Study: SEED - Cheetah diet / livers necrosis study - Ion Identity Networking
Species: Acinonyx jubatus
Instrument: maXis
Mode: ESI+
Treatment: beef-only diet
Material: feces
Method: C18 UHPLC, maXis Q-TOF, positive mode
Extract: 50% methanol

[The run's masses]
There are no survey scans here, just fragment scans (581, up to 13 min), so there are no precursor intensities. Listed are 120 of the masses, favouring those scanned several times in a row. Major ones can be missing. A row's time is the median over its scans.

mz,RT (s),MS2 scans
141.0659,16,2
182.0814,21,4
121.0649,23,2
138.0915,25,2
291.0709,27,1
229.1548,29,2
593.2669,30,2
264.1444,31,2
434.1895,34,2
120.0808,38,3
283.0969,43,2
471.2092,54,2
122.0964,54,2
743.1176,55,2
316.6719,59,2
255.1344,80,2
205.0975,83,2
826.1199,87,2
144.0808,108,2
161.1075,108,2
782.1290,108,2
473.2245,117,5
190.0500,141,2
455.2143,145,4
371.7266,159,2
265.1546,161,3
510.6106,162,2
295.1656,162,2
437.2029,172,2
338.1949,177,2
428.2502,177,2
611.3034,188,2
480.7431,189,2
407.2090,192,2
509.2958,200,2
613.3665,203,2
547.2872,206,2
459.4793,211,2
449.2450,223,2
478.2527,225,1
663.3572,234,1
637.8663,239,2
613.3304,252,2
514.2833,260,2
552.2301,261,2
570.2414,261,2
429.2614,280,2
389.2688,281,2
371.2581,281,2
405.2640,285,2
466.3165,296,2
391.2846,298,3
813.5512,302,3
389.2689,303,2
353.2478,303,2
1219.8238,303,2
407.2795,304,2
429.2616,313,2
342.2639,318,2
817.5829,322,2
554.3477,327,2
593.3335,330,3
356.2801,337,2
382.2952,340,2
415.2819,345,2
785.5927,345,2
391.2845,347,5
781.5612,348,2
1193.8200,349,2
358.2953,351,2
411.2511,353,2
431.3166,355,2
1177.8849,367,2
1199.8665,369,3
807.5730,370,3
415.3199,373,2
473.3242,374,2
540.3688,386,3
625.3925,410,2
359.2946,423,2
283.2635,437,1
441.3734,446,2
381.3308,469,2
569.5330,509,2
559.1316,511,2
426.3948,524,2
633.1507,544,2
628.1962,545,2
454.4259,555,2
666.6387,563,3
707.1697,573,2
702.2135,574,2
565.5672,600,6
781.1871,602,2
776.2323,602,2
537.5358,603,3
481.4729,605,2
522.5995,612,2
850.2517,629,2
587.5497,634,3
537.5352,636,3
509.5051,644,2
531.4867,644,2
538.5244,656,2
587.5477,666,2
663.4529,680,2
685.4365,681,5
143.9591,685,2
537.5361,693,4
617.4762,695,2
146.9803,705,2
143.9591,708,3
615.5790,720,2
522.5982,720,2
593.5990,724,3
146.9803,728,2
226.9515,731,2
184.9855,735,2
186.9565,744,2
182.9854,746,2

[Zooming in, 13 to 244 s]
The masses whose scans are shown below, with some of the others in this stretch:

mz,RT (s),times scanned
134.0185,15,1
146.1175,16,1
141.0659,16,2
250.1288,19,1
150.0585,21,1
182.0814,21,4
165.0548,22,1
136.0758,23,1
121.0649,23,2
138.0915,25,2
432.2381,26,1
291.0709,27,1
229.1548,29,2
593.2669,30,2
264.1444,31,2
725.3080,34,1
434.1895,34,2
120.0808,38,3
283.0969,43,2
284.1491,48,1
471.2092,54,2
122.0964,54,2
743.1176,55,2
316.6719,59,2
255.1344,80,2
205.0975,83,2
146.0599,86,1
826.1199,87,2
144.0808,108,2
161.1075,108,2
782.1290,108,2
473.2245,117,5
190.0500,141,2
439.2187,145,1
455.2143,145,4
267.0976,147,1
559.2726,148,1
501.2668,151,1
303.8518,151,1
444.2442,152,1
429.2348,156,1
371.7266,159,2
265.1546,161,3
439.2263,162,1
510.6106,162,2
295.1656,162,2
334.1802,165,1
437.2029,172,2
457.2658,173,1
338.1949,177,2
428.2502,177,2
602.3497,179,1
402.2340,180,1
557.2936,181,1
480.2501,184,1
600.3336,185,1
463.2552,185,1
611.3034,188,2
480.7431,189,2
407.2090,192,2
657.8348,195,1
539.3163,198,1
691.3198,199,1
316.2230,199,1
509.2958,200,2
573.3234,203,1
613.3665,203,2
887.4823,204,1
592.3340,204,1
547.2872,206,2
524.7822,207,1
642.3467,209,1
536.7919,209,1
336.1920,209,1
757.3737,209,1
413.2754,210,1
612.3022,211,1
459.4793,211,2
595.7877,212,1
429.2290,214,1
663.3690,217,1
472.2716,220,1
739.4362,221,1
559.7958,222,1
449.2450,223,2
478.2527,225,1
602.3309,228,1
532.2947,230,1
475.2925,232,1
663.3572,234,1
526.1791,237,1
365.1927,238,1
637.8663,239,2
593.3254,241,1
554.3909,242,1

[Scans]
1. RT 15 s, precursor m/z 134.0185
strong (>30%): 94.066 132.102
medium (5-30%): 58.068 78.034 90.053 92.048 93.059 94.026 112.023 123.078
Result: Not annotated.

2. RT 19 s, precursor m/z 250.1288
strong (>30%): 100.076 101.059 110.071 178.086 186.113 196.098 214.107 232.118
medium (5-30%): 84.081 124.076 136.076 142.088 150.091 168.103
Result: C10H20NO6+; most likely C10H19NO6 as [M+H]+. No structure assigned.
Possible structures for C10H19NO6 [M+H]+ (probability): O=C(O)CCCCNCC(=O)C(O)C(O)CO (in silico): 6%; O=C(O)CCCCNCC1(O)OCC(O)C1O: 5%; not listed: 89%
Peaks: 232.118: C10H18NO5+ (H2O lost); 214.107: C10H16NO4+ (2 H2O lost); 196.098: C10H14NO3+ (3 H2O lost); 186.113: C9H16NO3+ (CH2O2 + H2O lost); 178.086: C10H12NO2+; 168.103: C9H14NO2+; 150.091: C9H12NO+; 136.076: C8H10NO+; 124.076: C7H10NO+; 101.059: C5H9O2+; 100.076: C5H10NO+; 84.081: C5H10N+

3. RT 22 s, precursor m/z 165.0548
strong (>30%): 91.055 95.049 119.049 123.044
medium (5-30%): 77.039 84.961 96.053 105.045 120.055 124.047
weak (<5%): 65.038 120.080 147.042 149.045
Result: Ion formula C9H9O3+; adduct and structure open.
Peaks: 123.044: C7H7O2+ (C2H2O lost); 119.049: C8H7O+ (CH2O2 lost); 95.049: C6H7O+ (C3H2O2 lost); 91.055: C7H7+ (C2H2O3 lost); 77.039: C6H5+ (C3H4O3 lost)

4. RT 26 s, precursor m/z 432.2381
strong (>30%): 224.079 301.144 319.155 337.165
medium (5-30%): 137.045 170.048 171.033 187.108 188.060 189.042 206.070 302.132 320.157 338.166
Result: Unassigned.

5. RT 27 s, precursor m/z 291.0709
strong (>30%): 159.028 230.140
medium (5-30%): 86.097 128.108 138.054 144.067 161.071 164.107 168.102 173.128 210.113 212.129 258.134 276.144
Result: Likely Inosine, O=c1nc[nH]c2c1ncn2C1OC(CO)C(O)C1O (C10H12N4O5, [M+Na]+). Some main peaks are unassigned, so the spectrum may be mixed.

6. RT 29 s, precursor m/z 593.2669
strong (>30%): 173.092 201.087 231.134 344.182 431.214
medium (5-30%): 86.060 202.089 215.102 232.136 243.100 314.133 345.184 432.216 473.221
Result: C24H41N4O13+; most likely C24H40N4O13 as [M+H]+. No structure assigned.
Possible structures for C24H40N4O13 [M+H]+ (probability): CC(C)C(NC(=O)C1CC(O)CN1C(=O)C1CC(O)CN1C(=O)C(N)COC1OC(CO)C(O)C(O)C1O)C(=O)O (in silico): 14%; not listed: 86%
Peaks: 431.214: C18H31N4O8+; 344.182: C15H26N3O6+; 231.134: C10H19N2O4+; 215.102: C9H15N2O4+; 201.087: C8H13N2O4+; 173.092: C7H13N2O3+; 86.060: C4H8NO+

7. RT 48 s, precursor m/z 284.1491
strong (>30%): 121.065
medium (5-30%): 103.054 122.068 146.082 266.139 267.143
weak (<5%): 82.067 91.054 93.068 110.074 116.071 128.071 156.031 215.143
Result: C14H22NO5+; most likely C14H21NO5 as [M+H]+. No structure assigned.
Possible structures for C14H21NO5 [M+H]+ (probability): OCC1C(O)C(O)C(O)CN1CCc1ccc(O)cc1 (in silico): 14%; not listed: 86%
Peaks: 266.139: C14H20NO4+ (H2O lost); 121.065: C8H9O+; 103.054: C8H7+; 91.054: C7H7+

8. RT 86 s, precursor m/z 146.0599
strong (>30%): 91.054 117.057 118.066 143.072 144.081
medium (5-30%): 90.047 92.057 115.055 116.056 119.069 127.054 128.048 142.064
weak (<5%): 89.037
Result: Ion formula C9H8NO+; adduct and structure open. May be an in-source fragment.
Peaks: 118.066: C8H8N+ (CO lost); 117.057: C8H7N+•; 91.054: C7H7+ (C2HNO lost)

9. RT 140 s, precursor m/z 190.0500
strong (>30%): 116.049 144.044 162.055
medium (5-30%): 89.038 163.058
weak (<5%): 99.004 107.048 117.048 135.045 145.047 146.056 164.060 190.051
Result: Level 2: Kynurenic acid | C10H7NO3 | [M+H]+ | O=C(O)c1cc(O)c2ccccc2n1 Alternative with the same formula: 1-oxo-1,2-dihydroisoquinoline-3-carboxylic acid (O=C(O)c1cc2ccccc2c(=O)[nH]1). Belongs to Quinolines and derivatives.
Peaks: 190.051: C10H8NO3+ (precursor); 162.055: C9H8NO2+ (CO lost); 144.044: C9H6NO+ (CH2O2 lost); 116.049: C8H6N+ (C2H2O3 lost); 89.038: C7H5+

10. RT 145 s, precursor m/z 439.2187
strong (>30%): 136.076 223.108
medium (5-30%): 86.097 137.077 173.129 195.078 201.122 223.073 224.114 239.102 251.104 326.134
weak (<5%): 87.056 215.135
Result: C20H31N4O7+; most likely C20H30N4O7 as [M+H]+. No structure assigned.
Possible structures for C20H30N4O7 [M+H]+ (probability): CC(C)CC(N)C(=O)NC(CO)C(=O)NC(Cc1ccc(O)cc1)C(=O)NCC(=O)O (in silico): 11%; CCC(C)C(N)C(=O)NC(CO)C(=O)NC(Cc1ccc(O)cc1)C(=O)NCC(=O)O (in silico): 6%; not listed: 83%
Peaks: 326.134: C14H20N3O6+; 223.108: C11H15N2O3+; 223.073: C13H9N3O+•; 195.078: C12H9N3+•; 173.129: C8H17N2O2+; 136.076: C8H10NO+; 87.056: C3H7N2O+; 86.097: C5H12N+

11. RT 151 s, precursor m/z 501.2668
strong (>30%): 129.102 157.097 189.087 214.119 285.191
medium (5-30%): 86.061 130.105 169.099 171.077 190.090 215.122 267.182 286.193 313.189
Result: C21H37N6O8+; most likely C21H36N6O8 as [M+H]+. No structure assigned. Class: Carboxylic acids and derivatives.
Possible structures for C21H36N6O8 [M+H]+ (probability): CC(C)C(NC(=O)CN)C(=O)NCC(=O)NC(C(=O)N1CC(O)CC1C(=O)NCC(=O)O)C(C)C (in silico): 14%; not listed: 86%
Peaks: 285.191: C13H25N4O3+; 267.182: C13H23N4O2+; 214.119: C9H16N3O3+; 189.087: C7H13N2O4+; 171.077: C7H11N2O3+; 157.097: C7H13N2O2+; 129.102: C6H13N2O+; 86.061: C4H8NO+

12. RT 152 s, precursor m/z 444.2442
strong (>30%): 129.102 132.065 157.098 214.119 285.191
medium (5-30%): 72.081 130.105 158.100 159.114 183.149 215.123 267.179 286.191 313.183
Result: C19H34N5O7+; most likely C19H33N5O7 as [M+H]+. No structure assigned. Class: Carboxylic acids and derivatives.
Possible structures for C19H33N5O7 [M+H]+ (probability): CC(C)C(NC(=O)CN)C(=O)NCC(=O)NC(C(=O)N1CC(O)CC1C(=O)O)C(C)C (in silico): 18%; not listed: 82%
Peaks: 286.191: C17H24N3O+; 214.119: C9H16N3O3+; 183.149: C10H19N2O+; 157.098: C7H13N2O2+; 132.065: C5H10NO3+; 129.102: C6H13N2O+; 72.081: C4H10N+

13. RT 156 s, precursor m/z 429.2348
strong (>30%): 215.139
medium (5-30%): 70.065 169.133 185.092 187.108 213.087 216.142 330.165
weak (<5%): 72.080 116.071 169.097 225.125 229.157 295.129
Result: C19H33N4O7+; most likely C19H32N4O7 as [M+H]+. No structure assigned. Class: Polypeptides.
Possible structures for C19H32N4O7 [M+H]+ (probability): CC(C)C(N)C(=O)NC(CC(=O)O)C(=O)N1CCCC1C(=O)NC(C(=O)O)C(C)C (in silico): 22%; not listed: 78%
Peaks: 330.165: C14H24N3O6+ (C5H9NO lost); 295.129: C14H19N2O5+; 215.139: C10H19N2O3+; 213.087: C9H13N2O4+; 187.108: C8H15N2O3+; 185.092: C8H13N2O3+; 169.133: C9H17N2O+; 169.097: C8H13N2O2+; 70.065: C4H8N+

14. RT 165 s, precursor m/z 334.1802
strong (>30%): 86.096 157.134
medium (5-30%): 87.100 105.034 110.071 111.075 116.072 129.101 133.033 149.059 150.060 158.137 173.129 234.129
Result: C14H28N3O4S+; most likely C14H27N3O4S as [M+H]+. No structure assigned.
Peaks: 173.129: C8H17N2O2+; 157.134: C8H17N2O+; 149.059: C9H9O2+; 133.033: C5H9O2S+; 116.072: C5H10NO2+; 110.071: C5H8N3+; 105.034: C7H5O+; 86.096: C5H12N+

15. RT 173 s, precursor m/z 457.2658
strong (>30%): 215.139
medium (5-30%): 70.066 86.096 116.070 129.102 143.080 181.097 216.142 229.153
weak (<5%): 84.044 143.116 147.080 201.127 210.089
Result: C21H37N4O7+; most likely C21H36N4O7 as [M+H]+. No structure assigned.
Peaks: 215.139: C10H19N2O3+; 201.127: C14H17O+; 181.097: C9H13N2O2+; 129.102: C6H13N2O+; 116.070: C5H10NO2+; 86.096: C5H12N+; 84.044: C4H6NO+; 70.066: C4H8N+

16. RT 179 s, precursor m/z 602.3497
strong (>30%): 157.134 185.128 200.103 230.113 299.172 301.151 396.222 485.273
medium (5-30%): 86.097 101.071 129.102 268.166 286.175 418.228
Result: C26H48N7O9+; most likely C26H47N7O9 as [M+H]+. No structure assigned.
Peaks: 485.273: C21H37N6O7+; 418.228: C17H32N5O7+; 396.222: C17H34NO9+; 299.172: C13H23N4O4+; 268.166: C13H22N3O3+; 230.113: C9H16N3O4+; 200.103: C8H14N3O3+; 185.128: C9H17N2O2+; 157.134: C8H17N2O+; 129.102: C6H13N2O+; 101.071: C4H9N2O+; 86.097: C5H12N+

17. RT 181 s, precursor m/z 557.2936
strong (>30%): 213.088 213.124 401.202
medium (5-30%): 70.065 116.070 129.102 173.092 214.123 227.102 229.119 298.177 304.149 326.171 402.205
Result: Ion formula C24H41N6O9+; adduct and structure open. This ion alone may not settle the call.
Peaks: 401.202: C17H29N4O7+; 326.171: C15H24N3O5+; 304.149: C10H20N6O5+•; 298.177: C14H24N3O4+; 229.119: C11H13N6+; 227.102: C10H15N2O4+; 214.123: C14H16NO+; 213.124: C10H17N2O3+; 173.092: C7H13N2O3+; 129.102: C6H13N2O+; 116.070: C5H10NO2+; 70.065: C4H8N+

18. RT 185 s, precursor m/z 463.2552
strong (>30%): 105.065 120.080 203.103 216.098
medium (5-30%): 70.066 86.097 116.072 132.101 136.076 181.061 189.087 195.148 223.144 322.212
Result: C23H35N4O6+; most likely C23H34N4O6 as [M+H]+. No structure assigned. Class: Polypeptides.
Possible structures for C23H34N4O6 [M+H]+ (probability): CCC(C)C(NC(=O)C(N)Cc1ccccc1)C(=O)N1CCCC1C(=O)NC(CO)C(=O)O (in silico): 7%; CC(C)CC(NC(=O)C(N)Cc1ccccc1)C(=O)N1CCCC1C(=O)NC(CO)C(=O)O (in silico): 3%; not listed: 90%
Peaks: 322.212: C17H28N3O3+; 223.144: C12H19N2O2+; 216.098: C8H14N3O4+; 203.103: C8H15N2O4+; 195.148: C11H19N2O+; 189.087: C7H13N2O4+; 181.061: C8H9N2O3+; 136.076: C8H10NO+; 132.101: C6H14NO2+; 120.080: C8H10N+; 105.065: C3H9N2O2+; 86.097: C5H12N+; 70.066: C4H8N+

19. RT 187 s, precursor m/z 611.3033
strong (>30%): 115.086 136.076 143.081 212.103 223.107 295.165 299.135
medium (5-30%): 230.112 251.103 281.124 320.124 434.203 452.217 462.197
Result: Ion formula C27H43N6O10+; adduct and structure open. Class: Polypeptides.
Peaks: 462.197: C21H28N5O7+; 452.217: C25H30N3O5+; 320.124: C15H18N3O5+; 299.135: C12H19N4O5+; 295.165: C15H23N2O4+; 251.103: C12H15N2O4+; 230.112: C7H14N6O3+•; 212.103: C9H14N3O3+; 143.081: C6H11N2O2+; 136.076: C8H10NO+; 115.086: C5H11N2O+

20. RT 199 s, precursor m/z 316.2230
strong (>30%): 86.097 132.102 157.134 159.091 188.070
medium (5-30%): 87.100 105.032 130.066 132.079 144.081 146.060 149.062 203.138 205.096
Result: C15H30N3O4+; most likely C15H29N3O4 as [M+H]+. No structure assigned.
Possible structures for C15H29N3O4 [M+H]+ (probability): Leu-Ala-Leu, CC(C)CC(N)C(=O)NC(C)C(=O)NC(CC(C)C)C(=O)O: 13%; Leu-Ala-Ile, CCC(C)C(NC(=O)C(C)NC(=O)C(N)CC(C)C)C(=O)O: 4%; Ile-Ala-Leu, CCC(C)C(N)C(=O)NC(C)C(=O)NC(CC(C)C)C(=O)O: 4%; Ile-Ala-Ile, CCC(C)C(N)C(=O)NC(C)C(=O)NC(C(=O)O)C(C)CC: 3%; not listed: 76%
Peaks: 203.138: C9H19N2O3+; 159.091: C10H11N2+; 157.134: C8H17N2O+; 146.060: C9H8NO+; 144.081: C10H10N+; 132.102: C6H14NO2+; 130.066: C9H8N+; 105.032: C5H3N3+•; 86.097: C5H12N+

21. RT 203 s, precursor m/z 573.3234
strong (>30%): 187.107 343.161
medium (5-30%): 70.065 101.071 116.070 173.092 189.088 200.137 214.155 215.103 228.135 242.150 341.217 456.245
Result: C25H45N6O9+; most likely C25H44N6O9 as [M+H]+. No structure assigned. Class: Carboxylic acids and derivatives.
Possible structures for C25H44N6O9 [M+H]+ (probability): CC(C)CC(NC(=O)C(CCC(N)=O)NC(=O)C(NC(=O)C(N)CC(=O)O)C(C)C)C(=O)NC(C(=O)O)C(C)C (in silico): 7%; CCC(C)C(NC(=O)C(CCC(N)=O)NC(=O)C(NC(=O)C(N)CC(=O)O)C(C)C)C(=O)NC(C(=O)O)C(C)C (in silico): 4%; not listed: 89%
Peaks: 456.245: C20H34N5O7+; 343.161: C14H23N4O6+; 341.217: C15H33O8+; 242.150: C11H20N3O3+; 228.135: C10H18N3O3+; 215.103: C9H15N2O4+; 214.155: C10H20N3O2+; 189.088: C8H9N6+; 187.107: C8H15N2O3+; 173.092: C7H13N2O3+; 116.070: C5H10NO2+; 101.071: C4H9N2O+; 70.065: C4H8N+

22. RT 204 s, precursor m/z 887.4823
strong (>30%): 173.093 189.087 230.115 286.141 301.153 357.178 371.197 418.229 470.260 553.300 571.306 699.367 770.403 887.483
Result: Best ion formula, uncertain: C38H67N10O14+.
Peaks: 887.483: C38H67N10O14+ (precursor); 770.403: C33H56N9O12+; 699.367: C30H51N8O11+; 301.153: C13H17N8O+; 286.141: C13H16N7O+; 230.115: C10H12N7+; 189.087: C7H13N2O4+; 173.093: C7H13N2O3+

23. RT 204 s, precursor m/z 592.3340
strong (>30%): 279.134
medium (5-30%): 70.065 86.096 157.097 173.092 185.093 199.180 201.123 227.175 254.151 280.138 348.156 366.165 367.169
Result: C29H46N5O8+; most likely C29H45N5O8 as [M+H]+. No structure assigned. Class: Polypeptides.
Possible structures for C29H45N5O8 [M+H]+ (probability): CCC(C)C(N)C(=O)NC(C(=O)NC(CO)C(=O)N1CCCC1C(=O)NC(Cc1ccc(O)cc1)C(=O)O)C(C)CC (in silico): 5%; CC(C)CC(N)C(=O)NC(CC(C)C)C(=O)NC(CO)C(=O)N1CCCC1C(=O)NC(Cc1ccc(O)cc1)C(=O)O (in silico): 4%; CCC(C)C(NC(=O)C(N)CC(C)C)C(=O)NC(CO)C(=O)N1CCCC1C(=O)NC(Cc1ccc(O)cc1)C(=O)O (in silico): 3%; not listed: 88%
Peaks: 348.156: C17H22N3O5+; 279.134: C14H19N2O4+; 254.151: C12H20N3O3+; 227.175: C12H23N2O2+; 201.123: C9H17N2O3+; 199.180: C11H23N2O+; 185.093: C8H13N2O3+; 173.092: C7H13N2O3+; 157.097: C7H13N2O2+; 86.096: C5H12N+; 70.065: C4H8N+

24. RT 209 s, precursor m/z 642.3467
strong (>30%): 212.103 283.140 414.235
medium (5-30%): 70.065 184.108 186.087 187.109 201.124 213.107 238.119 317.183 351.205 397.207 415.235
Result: C28H48N7O10+; most likely C28H47N7O10 as [M+H]+. No structure assigned.
Peaks: 317.183: C13H25N4O5+; 283.140: C12H19N4O4+; 238.119: C11H16N3O3+; 212.103: C9H14N3O3+; 201.124: C9H17N2O3+; 187.109: C8H15N2O3+; 186.087: C7H12N3O3+; 184.108: C8H14N3O2+; 70.065: C4H8N+

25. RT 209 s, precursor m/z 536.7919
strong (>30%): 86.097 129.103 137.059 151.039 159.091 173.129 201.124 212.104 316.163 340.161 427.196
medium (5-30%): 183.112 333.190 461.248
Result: Low-mass fragments fit 173.129 C8H17N2O2+.

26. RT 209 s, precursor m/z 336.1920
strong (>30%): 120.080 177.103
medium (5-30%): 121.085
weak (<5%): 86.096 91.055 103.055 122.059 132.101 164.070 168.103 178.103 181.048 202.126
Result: C17H26N3O4+; most likely C17H25N3O4 as [M+H]+. No structure assigned.
Possible structures for C17H25N3O4 [M+H]+ (probability): Gly-Phe-Leu, CC(C)CC(NC(=O)C(Cc1ccccc1)NC(=O)CN)C(=O)O: 20%; Gly-Phe-Ile, CCC(C)C(NC(=O)C(Cc1ccccc1)NC(=O)CN)C(=O)O: 6%; Phe-Gly-Leu, CC(C)CC(NC(=O)CNC(=O)C(N)Cc1ccccc1)C(=O)O: 3%; not listed: 71%
Peaks: 177.103: C10H13N2O+; 120.080: C8H10N+

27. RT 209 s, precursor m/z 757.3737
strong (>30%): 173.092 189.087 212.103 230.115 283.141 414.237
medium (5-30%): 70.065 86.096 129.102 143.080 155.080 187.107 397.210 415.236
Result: Low-mass fragments fit 173.092 C7H13N2O3+, 129.102 C6H13N2O+, 86.096 C5H12N+, 70.065 C4H8N+. Possible markers: 86.096 (leucine or isoleucine immonium), 70.065 (proline immonium).

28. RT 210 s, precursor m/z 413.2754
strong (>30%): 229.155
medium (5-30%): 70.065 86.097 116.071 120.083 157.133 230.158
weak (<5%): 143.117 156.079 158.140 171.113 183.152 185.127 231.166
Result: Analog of diprotin A (CCC(C)C(N)C(=O)N1CCCC1C(=O)NC(C(=O)O)C(C)CC); mass difference +71.0371, +C3H5NO. Likely C20H36N4O5, observed as [M+H]+. The scaffold is a hypothesis.
Peaks: 229.155: C11H21N2O3+; 157.133: C8H17N2O+; 143.117: C7H15N2O+; 116.071: C5H10NO2+; 86.097: C5H12N+; 70.065: C4H8N+

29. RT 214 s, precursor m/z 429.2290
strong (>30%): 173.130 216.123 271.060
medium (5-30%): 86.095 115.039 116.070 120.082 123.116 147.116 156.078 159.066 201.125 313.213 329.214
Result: Low-mass fragments fit 116.070 C5H10NO2+, 115.039 C5H7O3+.

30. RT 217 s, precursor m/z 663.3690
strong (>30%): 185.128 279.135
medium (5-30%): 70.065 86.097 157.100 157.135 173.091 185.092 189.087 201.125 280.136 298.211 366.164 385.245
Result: C32H51N6O9+; most likely C32H50N6O9 as [M+H]+. No structure assigned. Class: Polypeptides.
Peaks: 385.245: C18H33N4O5+; 298.211: C13H26N6O2+•; 189.087: C7H13N2O4+; 185.128: C9H17N2O2+; 185.092: C8H13N2O3+; 86.097: C5H12N+; 70.065: C4H8N+

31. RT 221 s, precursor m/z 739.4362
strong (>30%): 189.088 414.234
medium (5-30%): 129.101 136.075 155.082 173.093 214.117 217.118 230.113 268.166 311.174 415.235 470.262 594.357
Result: Not annotated.

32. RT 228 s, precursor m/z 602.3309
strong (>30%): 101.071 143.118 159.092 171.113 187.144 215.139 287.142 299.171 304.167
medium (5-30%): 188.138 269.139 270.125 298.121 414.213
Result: C29H44N7O7+; most likely C29H43N7O7 as [M+H]+. No structure assigned.
Possible structures for C29H43N7O7 [M+H]+ (probability): CC(C)CC(NC(=O)CN)C(=O)NC(CCC(N)=O)C(=O)NC(Cc1c[nH]c2ccccc12)C(=O)NC(C(=O)O)C(C)C (in silico): 7%; CCC(C)C(NC(=O)CN)C(=O)NC(CCC(N)=O)C(=O)NC(Cc1c[nH]c2ccccc12)C(=O)NC(C(=O)O)C(C)C (in silico): 5%; not listed: 88%
Peaks: 414.213: C21H28N5O4+; 299.171: C13H23N4O4+; 270.125: C17H18O3+•; 215.139: C10H19N2O3+; 187.144: C9H19N2O2+; 171.113: C8H15N2O2+; 159.092: C10H11N2+; 143.118: C7H15N2O+; 101.071: C4H9N2O+

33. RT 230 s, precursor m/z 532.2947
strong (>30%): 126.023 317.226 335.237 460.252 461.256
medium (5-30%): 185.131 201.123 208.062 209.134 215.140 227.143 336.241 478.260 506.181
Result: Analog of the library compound (CC(CCC(=O)NCCS(=O)(=O)O)C1CCC2C3C(O)CC4CC(=O)CCC4(C)C3CC(O)C12C); mass difference +18.0106, +H2O. That gives C26H46NO8S+. The scaffold is a hypothesis.
Peaks: 461.256: C23H41O7S+ (C3H5NO lost); 460.252: C26H38NO4S+; 335.237: C24H31O+; 317.226: C24H29+; 227.143: C16H19O+; 209.134: C16H17+; 126.023: C2H8NO3S+

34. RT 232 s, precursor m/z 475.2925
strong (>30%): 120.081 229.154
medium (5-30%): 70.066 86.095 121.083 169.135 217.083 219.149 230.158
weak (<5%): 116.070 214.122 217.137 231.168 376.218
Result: C25H39N4O5+; most likely C25H38N4O5 as [M+H]+. No structure assigned. This scan alone may not settle the call.
Possible structures for C25H38N4O5 [M+H]+ (probability): CCC(C)C(NC(=O)C1CCCN1C(=O)C(Cc1ccccc1)NC(=O)C(N)C(C)C)C(=O)O (in silico): 6%; CCC(C)C(NC(=O)C1CCCN1C(=O)C(NC(=O)C(N)Cc1ccccc1)C(C)C)C(=O)O (in silico): 6%; not listed: 88%
Peaks: 229.154: C11H21N2O3+; 219.149: C13H19N2O+; 214.122: C14H16NO+; 120.081: C8H10N+; 116.070: C5H10NO2+

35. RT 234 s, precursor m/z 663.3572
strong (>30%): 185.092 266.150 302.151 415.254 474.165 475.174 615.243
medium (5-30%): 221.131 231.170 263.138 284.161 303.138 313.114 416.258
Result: Unassigned.

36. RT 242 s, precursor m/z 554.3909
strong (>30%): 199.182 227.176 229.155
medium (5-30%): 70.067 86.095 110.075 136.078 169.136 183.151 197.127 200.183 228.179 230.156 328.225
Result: C28H52N5O6+; most likely C28H51N5O6 as [M+H]+. No structure assigned. Class: Polypeptides. This scan alone may not settle the call.
Peaks: 229.155: C11H21N2O3+; 227.176: C12H23N2O2+

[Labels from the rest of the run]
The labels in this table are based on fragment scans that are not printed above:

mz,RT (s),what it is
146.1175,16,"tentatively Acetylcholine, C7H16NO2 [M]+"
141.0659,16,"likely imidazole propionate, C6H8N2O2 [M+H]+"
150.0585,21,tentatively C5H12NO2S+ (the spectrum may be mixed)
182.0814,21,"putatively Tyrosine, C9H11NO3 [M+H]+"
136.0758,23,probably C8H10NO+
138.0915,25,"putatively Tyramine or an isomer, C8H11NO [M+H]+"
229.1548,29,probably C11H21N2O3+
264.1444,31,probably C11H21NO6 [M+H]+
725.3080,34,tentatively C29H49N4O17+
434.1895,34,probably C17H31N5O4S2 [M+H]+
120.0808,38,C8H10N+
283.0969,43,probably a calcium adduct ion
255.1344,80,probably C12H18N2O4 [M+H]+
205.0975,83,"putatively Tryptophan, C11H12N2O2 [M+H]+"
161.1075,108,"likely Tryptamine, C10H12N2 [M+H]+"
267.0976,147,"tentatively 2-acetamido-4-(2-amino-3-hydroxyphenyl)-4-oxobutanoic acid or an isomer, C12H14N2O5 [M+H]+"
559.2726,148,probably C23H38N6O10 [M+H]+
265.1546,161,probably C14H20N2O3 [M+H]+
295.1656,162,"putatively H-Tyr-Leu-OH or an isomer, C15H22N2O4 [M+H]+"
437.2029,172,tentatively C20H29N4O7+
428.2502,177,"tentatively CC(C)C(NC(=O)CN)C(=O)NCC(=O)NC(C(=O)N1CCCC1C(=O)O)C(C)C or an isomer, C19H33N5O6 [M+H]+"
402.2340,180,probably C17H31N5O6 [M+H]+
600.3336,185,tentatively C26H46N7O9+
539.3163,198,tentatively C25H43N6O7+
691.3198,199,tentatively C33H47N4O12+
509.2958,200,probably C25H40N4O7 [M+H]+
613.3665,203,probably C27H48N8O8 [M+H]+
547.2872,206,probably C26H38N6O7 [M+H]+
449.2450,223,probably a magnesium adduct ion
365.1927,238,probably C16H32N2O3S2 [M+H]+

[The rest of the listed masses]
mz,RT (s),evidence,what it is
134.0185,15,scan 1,unknown
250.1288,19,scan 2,probably C10H19NO6 [M+H]+
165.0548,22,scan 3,C9H9O3+
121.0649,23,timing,probably [M+H-NH3]+ of the molecule that gives 138.0915 (putatively Tyramine or an isomer)
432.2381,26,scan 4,unknown
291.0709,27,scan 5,"likely Inosine, C10H12N4O5 [M+Na]+ (the spectrum may be mixed)"
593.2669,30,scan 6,probably C24H40N4O13 [M+H]+
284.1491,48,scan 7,probably C14H21NO5 [M+H]+
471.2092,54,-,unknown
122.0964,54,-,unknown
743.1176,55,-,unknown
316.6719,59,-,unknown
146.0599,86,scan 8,probably C9H8NO+
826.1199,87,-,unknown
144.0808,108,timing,probably [M+H-NH3]+ of the molecule that gives 161.1075 (likely Tryptamine)
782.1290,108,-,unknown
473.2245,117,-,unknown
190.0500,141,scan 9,"putatively Kynurenic acid or an isomer, C10H7NO3 [M+H]+"
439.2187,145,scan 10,probably C20H30N4O7 [M+H]+
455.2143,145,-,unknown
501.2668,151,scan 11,probably C21H36N6O8 [M+H]+
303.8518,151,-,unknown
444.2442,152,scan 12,probably C19H33N5O7 [M+H]+
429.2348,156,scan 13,probably C19H32N4O7 [M+H]+
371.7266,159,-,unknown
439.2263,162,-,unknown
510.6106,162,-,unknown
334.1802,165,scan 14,probably C14H27N3O4S [M+H]+
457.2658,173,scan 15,probably C21H36N4O7 [M+H]+
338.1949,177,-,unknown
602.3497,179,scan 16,probably C26H47N7O9 [M+H]+
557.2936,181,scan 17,probably C24H41N6O9+
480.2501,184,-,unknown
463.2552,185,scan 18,probably C23H34N4O6 [M+H]+
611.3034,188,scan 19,C27H43N6O10+
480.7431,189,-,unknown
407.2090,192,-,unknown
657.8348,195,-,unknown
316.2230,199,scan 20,probably C15H29N3O4 [M+H]+
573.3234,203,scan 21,probably C25H44N6O9 [M+H]+
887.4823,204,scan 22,tentatively C38H67N10O14+
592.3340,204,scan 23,probably C29H45N5O8 [M+H]+
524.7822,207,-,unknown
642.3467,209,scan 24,probably C28H47N7O10 [M+H]+
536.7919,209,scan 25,unknown
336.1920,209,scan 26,probably C17H25N3O4 [M+H]+
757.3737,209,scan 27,unknown
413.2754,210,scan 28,probably C20H36N4O5 [M+H]+
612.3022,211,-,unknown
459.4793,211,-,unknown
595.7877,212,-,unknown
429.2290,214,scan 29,unknown
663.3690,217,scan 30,probably C32H50N6O9 [M+H]+
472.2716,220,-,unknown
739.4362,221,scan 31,unknown
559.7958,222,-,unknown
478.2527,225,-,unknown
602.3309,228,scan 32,probably C29H43N7O7 [M+H]+
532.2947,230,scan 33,C26H46NO8S+
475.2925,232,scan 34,probably C25H38N4O5 [M+H]+
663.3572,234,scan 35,unknown
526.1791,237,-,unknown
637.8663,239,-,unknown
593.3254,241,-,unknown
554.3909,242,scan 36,probably C28H51N5O6 [M+H]+

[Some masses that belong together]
- At 25 s, 2 masses probably come from one molecule, putatively Tyramine or an isomer (C8H11NO): 138.0915 [M+H]+ and 121.0649 [M+H-NH3]+.
- At 108 s, 2 masses probably come from one molecule, likely Tryptamine (C10H12N2): 161.1075 [M+H]+ and 144.0808 [M+H-NH3]+.